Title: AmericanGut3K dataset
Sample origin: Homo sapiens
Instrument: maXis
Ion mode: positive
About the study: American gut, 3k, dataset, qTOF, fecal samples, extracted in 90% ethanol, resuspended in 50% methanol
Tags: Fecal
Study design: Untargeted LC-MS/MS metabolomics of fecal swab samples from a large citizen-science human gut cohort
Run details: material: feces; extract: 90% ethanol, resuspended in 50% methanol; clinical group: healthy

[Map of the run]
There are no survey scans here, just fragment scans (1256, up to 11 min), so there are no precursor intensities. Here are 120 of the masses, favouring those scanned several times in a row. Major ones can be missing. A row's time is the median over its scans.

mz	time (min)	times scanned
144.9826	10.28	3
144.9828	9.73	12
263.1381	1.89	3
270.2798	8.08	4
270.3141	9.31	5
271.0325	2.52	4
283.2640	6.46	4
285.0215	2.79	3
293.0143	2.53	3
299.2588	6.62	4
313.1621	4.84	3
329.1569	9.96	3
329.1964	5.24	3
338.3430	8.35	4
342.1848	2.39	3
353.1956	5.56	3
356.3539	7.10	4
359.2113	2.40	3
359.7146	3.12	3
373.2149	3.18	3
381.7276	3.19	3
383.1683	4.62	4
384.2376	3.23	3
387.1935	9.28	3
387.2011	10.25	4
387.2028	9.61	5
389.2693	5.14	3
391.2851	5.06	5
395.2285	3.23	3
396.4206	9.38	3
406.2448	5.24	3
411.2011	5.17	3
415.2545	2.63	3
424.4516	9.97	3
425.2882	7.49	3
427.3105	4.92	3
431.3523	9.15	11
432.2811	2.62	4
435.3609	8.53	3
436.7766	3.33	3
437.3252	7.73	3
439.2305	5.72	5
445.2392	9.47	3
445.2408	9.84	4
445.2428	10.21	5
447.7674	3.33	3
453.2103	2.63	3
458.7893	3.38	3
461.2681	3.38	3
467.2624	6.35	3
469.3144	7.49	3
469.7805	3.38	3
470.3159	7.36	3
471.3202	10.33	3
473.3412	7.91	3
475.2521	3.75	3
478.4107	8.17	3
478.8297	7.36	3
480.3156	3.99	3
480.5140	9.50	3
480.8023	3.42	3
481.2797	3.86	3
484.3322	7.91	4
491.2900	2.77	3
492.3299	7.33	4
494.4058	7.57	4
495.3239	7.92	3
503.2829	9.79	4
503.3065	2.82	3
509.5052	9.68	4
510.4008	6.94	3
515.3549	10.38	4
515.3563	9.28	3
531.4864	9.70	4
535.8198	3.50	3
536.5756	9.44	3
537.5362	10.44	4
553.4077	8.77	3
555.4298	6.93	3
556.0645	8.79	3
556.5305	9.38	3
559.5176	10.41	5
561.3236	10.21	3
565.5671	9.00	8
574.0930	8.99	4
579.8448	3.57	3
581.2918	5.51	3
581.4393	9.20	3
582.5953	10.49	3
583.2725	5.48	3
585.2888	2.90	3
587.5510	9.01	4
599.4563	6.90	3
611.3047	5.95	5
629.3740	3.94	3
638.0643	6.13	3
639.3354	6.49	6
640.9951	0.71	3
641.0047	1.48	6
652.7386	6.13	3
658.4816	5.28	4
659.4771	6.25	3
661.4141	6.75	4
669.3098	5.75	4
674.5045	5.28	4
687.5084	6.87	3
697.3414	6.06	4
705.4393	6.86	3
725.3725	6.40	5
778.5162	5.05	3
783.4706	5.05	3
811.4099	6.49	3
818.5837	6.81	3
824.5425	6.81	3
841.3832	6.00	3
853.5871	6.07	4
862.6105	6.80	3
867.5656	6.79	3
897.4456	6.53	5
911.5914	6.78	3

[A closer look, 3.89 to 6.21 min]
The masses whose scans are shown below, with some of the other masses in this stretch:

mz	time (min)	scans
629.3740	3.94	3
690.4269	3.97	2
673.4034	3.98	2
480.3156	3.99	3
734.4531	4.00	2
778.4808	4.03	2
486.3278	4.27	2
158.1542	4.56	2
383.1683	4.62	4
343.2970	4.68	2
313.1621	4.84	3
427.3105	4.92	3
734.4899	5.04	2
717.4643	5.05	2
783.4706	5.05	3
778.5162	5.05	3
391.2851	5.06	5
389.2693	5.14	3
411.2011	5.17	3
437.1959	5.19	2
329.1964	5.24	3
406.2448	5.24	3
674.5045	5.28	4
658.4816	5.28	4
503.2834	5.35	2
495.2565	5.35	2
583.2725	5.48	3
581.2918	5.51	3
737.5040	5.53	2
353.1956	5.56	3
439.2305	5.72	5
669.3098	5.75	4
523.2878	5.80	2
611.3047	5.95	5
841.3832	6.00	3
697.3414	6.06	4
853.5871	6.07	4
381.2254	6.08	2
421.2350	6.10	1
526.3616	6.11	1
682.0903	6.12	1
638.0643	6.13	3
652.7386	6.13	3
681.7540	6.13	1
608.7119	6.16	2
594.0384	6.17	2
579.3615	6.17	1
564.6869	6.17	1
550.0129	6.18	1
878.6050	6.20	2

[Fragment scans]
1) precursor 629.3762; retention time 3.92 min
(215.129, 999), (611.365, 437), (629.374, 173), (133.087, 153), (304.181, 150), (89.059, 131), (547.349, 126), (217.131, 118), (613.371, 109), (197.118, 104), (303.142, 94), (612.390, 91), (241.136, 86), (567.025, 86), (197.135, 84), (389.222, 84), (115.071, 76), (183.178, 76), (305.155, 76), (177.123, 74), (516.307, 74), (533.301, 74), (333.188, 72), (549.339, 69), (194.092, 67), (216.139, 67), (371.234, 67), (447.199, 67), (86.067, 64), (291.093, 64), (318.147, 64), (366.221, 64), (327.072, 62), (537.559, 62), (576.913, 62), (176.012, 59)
Tentative composition C29H57O14+. A better scan would help confirm this.

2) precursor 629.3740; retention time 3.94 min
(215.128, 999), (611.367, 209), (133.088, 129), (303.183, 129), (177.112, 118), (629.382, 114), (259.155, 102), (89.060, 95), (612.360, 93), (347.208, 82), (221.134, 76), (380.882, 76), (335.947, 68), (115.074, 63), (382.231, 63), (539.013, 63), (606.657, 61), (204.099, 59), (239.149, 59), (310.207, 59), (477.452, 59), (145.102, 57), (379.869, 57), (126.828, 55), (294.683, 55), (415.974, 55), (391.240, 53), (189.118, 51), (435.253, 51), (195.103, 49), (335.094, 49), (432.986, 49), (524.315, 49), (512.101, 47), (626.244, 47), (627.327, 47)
Tentative composition C29H57O14+.
Assigned peaks: 89.060 C4H9O2+; 145.102 C11H13+; 177.112 C8H17O4+; 215.128 C11H19O4+; 239.149 C10H23O6+; 259.155 C13H23O5+
Structure candidates for C29H56O14 [M+H]+, most likely first: C#CCOCCOCCOCCOCCOCCOCCOCCOCCOCCOCCOCCOCCOCCO, p=0.38; CCCC(=O)OCCOCCOCCOCCOCCOCCOCCOCCOCCOCCOCCC(=O)OCC, p=0.03; CC(C)=CC(=O)OCCOCCOCCOCCOCCOCCOCCOCCOCCOCCOCCOCCO, p=0.03; something else, p=0.56

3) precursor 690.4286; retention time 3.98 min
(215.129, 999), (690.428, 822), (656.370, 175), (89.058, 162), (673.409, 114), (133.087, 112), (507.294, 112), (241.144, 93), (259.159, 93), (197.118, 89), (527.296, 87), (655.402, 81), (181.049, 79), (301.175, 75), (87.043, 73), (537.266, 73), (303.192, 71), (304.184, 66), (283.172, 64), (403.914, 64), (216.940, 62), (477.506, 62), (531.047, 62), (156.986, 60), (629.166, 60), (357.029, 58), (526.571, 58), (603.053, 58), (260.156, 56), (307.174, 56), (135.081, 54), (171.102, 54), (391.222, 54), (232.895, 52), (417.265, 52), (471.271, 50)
C31H64NO15+; most likely C31H60O15 as [M+NH4]+. No structure assigned. A better scan would help confirm this.
Assigned peaks: 135.081 C9H11O+; 171.102 C9H15O3+; 181.049 C9H9O4+; 215.129 C11H19O4+; 241.144 C13H21O4+; 307.174 C14H27O7+; 690.428 C31H64NO15+ precursor
Structure candidates for C31H60O15 [M+NH4]+, most likely first: O=C(O)CCCCCCCC(=O)OCCOCCOCCOCCOCCOCCOCCOCCOCCOCCOCCO (in silico), p=0.16; something else, p=0.84

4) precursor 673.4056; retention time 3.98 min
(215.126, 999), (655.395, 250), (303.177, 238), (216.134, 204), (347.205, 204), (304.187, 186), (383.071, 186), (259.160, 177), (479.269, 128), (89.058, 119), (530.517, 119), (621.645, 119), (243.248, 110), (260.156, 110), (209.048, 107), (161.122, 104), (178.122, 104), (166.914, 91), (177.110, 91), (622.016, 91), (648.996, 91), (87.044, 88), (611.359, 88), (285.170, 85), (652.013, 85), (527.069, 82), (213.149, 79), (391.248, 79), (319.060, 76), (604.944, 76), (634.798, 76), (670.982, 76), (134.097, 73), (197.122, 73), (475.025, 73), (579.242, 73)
Elutes with scan 3, and together they fit one molecule, C31H60O15, as [M+NH4]+ there and [M+H]+ here. Without that clue: Mass differences fit H2O to 655.395. By mass alone: 134.097 C9H12N+, 87.044 C4H7O2+.

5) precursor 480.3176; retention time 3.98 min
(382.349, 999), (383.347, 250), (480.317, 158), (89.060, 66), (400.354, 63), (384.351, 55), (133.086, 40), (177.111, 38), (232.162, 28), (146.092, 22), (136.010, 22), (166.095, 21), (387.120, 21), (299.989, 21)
Tentative composition C27H46NO4S+. A better scan would help confirm this.

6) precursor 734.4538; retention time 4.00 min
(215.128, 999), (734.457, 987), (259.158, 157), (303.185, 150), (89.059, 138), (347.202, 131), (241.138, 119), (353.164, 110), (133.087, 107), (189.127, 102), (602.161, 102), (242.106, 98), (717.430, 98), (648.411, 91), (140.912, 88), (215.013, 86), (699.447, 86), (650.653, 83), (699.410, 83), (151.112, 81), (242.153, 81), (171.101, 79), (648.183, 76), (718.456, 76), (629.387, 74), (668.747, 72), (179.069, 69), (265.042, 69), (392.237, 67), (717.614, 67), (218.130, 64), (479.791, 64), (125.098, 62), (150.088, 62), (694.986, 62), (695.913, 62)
By mass alone: 151.112 C10H15O+, 89.059 C4H9O2+.

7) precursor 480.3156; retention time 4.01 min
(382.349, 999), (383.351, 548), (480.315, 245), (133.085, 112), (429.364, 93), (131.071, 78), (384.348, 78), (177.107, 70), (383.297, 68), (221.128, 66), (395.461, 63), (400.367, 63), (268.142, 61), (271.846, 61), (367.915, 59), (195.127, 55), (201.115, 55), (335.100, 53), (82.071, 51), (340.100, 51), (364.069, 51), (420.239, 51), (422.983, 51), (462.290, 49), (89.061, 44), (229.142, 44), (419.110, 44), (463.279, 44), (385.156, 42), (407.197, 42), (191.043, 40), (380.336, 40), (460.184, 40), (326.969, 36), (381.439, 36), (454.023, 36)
Tentative composition C27H46NO4S+. A better scan would help confirm this.

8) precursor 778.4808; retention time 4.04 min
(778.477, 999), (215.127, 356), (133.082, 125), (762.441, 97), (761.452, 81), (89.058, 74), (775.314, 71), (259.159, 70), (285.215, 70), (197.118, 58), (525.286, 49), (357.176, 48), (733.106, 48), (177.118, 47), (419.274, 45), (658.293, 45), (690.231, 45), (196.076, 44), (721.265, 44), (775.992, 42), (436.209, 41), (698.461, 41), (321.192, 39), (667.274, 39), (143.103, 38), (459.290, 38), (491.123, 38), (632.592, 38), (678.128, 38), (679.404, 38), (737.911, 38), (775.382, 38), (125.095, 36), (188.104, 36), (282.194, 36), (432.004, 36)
The ion is C35H72NO17+. A better scan would help confirm this.

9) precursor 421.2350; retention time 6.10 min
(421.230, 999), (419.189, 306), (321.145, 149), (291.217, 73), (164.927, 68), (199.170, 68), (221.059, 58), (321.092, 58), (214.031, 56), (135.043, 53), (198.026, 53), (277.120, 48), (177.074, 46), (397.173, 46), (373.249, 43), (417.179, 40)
The ion is C18H39NaO7P+. A better scan would help confirm this.

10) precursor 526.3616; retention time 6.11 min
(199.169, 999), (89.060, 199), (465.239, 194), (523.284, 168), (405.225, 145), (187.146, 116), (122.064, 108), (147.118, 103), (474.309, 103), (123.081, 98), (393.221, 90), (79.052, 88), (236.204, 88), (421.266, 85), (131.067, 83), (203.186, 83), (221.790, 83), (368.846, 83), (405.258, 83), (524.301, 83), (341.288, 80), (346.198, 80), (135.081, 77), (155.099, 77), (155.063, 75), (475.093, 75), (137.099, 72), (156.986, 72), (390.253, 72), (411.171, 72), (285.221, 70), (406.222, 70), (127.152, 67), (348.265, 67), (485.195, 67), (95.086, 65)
By mass alone: 135.081 C9H11O+, 95.086 C7H11+, 89.060 C4H9O2+. Commonly read as 89.060 (polyethylene glycol unit), though other structures fit.

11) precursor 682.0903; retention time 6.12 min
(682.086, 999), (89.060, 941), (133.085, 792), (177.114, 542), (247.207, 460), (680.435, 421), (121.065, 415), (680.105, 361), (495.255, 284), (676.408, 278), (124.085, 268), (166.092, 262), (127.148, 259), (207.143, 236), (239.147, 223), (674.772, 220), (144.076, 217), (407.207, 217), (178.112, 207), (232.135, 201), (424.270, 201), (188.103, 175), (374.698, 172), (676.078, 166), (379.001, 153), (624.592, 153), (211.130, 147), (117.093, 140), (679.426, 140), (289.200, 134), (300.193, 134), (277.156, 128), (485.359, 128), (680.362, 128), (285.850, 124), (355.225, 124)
By mass alone: 144.076 C5H10N3O2+, 127.148 C9H19+, 121.065 C8H9O+, 89.060 C4H9O2+. Commonly read as 89.060 (polyethylene glycol unit), though other structures fit.

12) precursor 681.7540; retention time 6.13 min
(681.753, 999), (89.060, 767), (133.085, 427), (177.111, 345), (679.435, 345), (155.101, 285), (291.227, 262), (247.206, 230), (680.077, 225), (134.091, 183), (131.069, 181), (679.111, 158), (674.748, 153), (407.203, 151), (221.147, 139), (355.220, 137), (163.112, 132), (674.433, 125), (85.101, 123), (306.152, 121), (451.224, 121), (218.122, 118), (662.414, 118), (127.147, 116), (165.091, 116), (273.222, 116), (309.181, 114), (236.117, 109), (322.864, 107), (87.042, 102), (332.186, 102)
By mass alone: 127.147 C9H19+, 89.060 C4H9O2+, 85.101 C6H13+. Commonly read as 89.060 (polyethylene glycol unit), though other structures fit.

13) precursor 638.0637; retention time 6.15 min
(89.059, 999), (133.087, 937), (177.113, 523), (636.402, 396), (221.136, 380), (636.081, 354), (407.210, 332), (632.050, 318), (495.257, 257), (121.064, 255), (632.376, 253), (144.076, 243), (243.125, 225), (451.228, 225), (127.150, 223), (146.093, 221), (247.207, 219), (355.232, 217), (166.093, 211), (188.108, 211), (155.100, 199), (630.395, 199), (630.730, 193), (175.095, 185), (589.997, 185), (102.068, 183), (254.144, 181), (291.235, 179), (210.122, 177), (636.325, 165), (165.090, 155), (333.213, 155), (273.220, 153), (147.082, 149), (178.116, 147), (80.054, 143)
By mass alone: 144.076 C5H10N3O2+, 89.059 C4H9O2+. Commonly read as 89.059 (polyethylene glycol unit), though other structures fit.

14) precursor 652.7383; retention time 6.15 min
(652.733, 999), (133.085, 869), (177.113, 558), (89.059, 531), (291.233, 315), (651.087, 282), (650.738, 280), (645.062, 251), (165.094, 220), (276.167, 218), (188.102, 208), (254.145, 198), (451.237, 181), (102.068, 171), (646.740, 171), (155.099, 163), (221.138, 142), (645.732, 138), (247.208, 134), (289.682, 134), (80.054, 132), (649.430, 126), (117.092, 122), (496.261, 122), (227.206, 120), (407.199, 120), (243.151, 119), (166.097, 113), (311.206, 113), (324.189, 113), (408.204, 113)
By mass alone: 166.097 C8H12N3O+, 89.059 C4H9O2+. Commonly read as 89.059 (polyethylene glycol unit), though other structures fit.

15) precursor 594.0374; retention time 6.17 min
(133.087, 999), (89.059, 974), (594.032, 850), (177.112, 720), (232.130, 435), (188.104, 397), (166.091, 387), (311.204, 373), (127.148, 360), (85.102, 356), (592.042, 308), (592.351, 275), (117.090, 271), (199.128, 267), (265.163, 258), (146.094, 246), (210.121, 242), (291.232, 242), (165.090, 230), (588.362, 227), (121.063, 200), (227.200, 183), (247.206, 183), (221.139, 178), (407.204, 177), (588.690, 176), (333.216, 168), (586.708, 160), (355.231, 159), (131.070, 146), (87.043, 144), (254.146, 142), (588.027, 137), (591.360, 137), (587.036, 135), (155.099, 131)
By mass alone: 127.148 C9H19+, 89.059 C4H9O2+. Commonly read as 89.059 (polyethylene glycol unit), though other structures fit.

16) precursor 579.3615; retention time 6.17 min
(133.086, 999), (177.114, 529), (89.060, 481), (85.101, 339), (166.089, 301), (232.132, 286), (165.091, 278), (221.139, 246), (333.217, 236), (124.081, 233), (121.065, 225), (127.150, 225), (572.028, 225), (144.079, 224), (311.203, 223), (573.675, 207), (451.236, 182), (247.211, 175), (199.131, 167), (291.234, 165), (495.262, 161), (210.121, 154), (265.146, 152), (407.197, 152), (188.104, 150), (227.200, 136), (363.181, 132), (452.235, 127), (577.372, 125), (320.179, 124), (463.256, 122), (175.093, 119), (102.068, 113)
By mass alone: 121.065 C8H9O+, 89.060 C4H9O2+, 85.101 C6H13+. Commonly read as 89.060 (polyethylene glycol unit), though other structures fit.

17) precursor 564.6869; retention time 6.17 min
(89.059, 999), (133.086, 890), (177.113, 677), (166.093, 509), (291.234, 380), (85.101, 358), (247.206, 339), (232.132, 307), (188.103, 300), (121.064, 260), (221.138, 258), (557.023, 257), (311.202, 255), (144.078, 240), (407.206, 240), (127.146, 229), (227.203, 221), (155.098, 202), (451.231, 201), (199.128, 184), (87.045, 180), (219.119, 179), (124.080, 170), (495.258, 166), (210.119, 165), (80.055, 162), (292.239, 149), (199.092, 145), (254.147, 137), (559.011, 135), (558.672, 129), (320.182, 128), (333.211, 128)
By mass alone: 89.059 C4H9O2+, 87.045 C4H7O2+, 85.101 C6H13+. Commonly read as 89.059 (polyethylene glycol unit), though other structures fit.

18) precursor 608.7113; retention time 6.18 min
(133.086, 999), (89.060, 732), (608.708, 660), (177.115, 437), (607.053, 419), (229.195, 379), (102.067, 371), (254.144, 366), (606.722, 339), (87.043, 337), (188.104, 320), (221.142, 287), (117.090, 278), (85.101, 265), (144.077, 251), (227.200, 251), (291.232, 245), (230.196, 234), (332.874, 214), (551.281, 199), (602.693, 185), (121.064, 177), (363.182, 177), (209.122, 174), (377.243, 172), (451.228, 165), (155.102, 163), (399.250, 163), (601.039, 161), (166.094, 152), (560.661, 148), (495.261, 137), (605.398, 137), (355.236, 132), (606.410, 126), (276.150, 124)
By mass alone: 133.086 C6H13O3+, 89.060 C4H9O2+, 87.043 C4H7O2+, 85.101 C6H13+. Commonly read as 133.086 (polyethylene glycol unit), 89.060 (polyethylene glycol unit), though other structures fit.

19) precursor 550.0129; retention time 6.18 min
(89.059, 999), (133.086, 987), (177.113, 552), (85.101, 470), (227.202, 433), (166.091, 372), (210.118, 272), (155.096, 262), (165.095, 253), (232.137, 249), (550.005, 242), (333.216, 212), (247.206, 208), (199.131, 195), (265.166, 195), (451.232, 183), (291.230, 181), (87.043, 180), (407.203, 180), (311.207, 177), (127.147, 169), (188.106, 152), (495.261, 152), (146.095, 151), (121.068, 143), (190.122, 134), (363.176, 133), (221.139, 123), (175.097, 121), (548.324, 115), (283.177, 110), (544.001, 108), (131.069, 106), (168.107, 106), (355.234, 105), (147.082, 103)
By mass alone: 133.086 C6H13O3+, 127.147 C9H19+, 89.059 C4H9O2+, 87.043 C4H7O2+, 85.101 C6H13+. Commonly read as 133.086 (polyethylene glycol unit), 89.059 (polyethylene glycol unit), though other structures fit.

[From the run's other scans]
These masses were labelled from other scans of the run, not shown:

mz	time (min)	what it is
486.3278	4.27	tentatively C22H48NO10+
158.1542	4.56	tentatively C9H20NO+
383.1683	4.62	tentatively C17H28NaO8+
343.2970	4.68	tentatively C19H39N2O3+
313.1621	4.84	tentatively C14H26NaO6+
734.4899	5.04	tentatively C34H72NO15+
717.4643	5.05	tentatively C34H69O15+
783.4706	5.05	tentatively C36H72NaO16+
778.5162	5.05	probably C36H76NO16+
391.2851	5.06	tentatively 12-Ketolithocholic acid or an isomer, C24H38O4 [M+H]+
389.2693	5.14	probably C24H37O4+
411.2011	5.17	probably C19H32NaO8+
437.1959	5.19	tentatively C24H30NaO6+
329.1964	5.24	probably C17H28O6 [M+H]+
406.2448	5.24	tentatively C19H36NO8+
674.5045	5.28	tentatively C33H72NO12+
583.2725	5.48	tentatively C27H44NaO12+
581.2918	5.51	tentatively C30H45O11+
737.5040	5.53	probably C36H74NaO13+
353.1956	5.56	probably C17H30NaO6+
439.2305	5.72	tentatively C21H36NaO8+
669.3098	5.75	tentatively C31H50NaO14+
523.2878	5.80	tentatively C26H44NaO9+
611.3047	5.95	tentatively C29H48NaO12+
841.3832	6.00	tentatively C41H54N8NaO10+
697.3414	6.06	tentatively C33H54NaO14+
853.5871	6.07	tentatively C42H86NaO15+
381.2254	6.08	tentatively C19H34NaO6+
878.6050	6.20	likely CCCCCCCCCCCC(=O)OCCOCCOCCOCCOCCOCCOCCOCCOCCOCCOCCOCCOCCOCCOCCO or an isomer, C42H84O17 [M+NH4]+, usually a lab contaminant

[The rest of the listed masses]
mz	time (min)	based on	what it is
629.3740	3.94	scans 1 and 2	tentatively C29H57O14+, in a PEG-type series, so probably a contaminant
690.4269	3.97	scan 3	probably C31H60O15 [M+NH4]+
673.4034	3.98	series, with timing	probably [M+H]+ of the molecule that gives 690.4269 (C31H60O15)
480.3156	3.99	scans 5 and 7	tentatively C27H46NO4S+
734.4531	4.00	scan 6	unknown
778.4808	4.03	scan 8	probably C35H72NO17+
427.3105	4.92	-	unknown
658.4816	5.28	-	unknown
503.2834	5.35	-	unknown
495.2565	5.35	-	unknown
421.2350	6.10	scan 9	probably C18H39NaO7P+
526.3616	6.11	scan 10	unknown
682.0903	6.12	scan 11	unknown
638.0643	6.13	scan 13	unknown
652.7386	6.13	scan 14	unknown
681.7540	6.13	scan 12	unknown
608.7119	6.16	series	likely an ethoxylated polymer, one of a series with steps of C2H4O
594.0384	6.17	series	likely an ethoxylated polymer, one of a series with steps of C2H4O
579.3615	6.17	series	likely an ethoxylated polymer, one of a series with steps of C2H4O
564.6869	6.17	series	likely an ethoxylated polymer, one of a series with steps of C2H4O
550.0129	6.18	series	likely an ethoxylated polymer, one of a series with steps of C2H4O

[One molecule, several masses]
- At 3.97 min, 2 masses probably come from one molecule, C31H60O15: 690.4269 [M+NH4]+ and 673.4034 [M+H]+.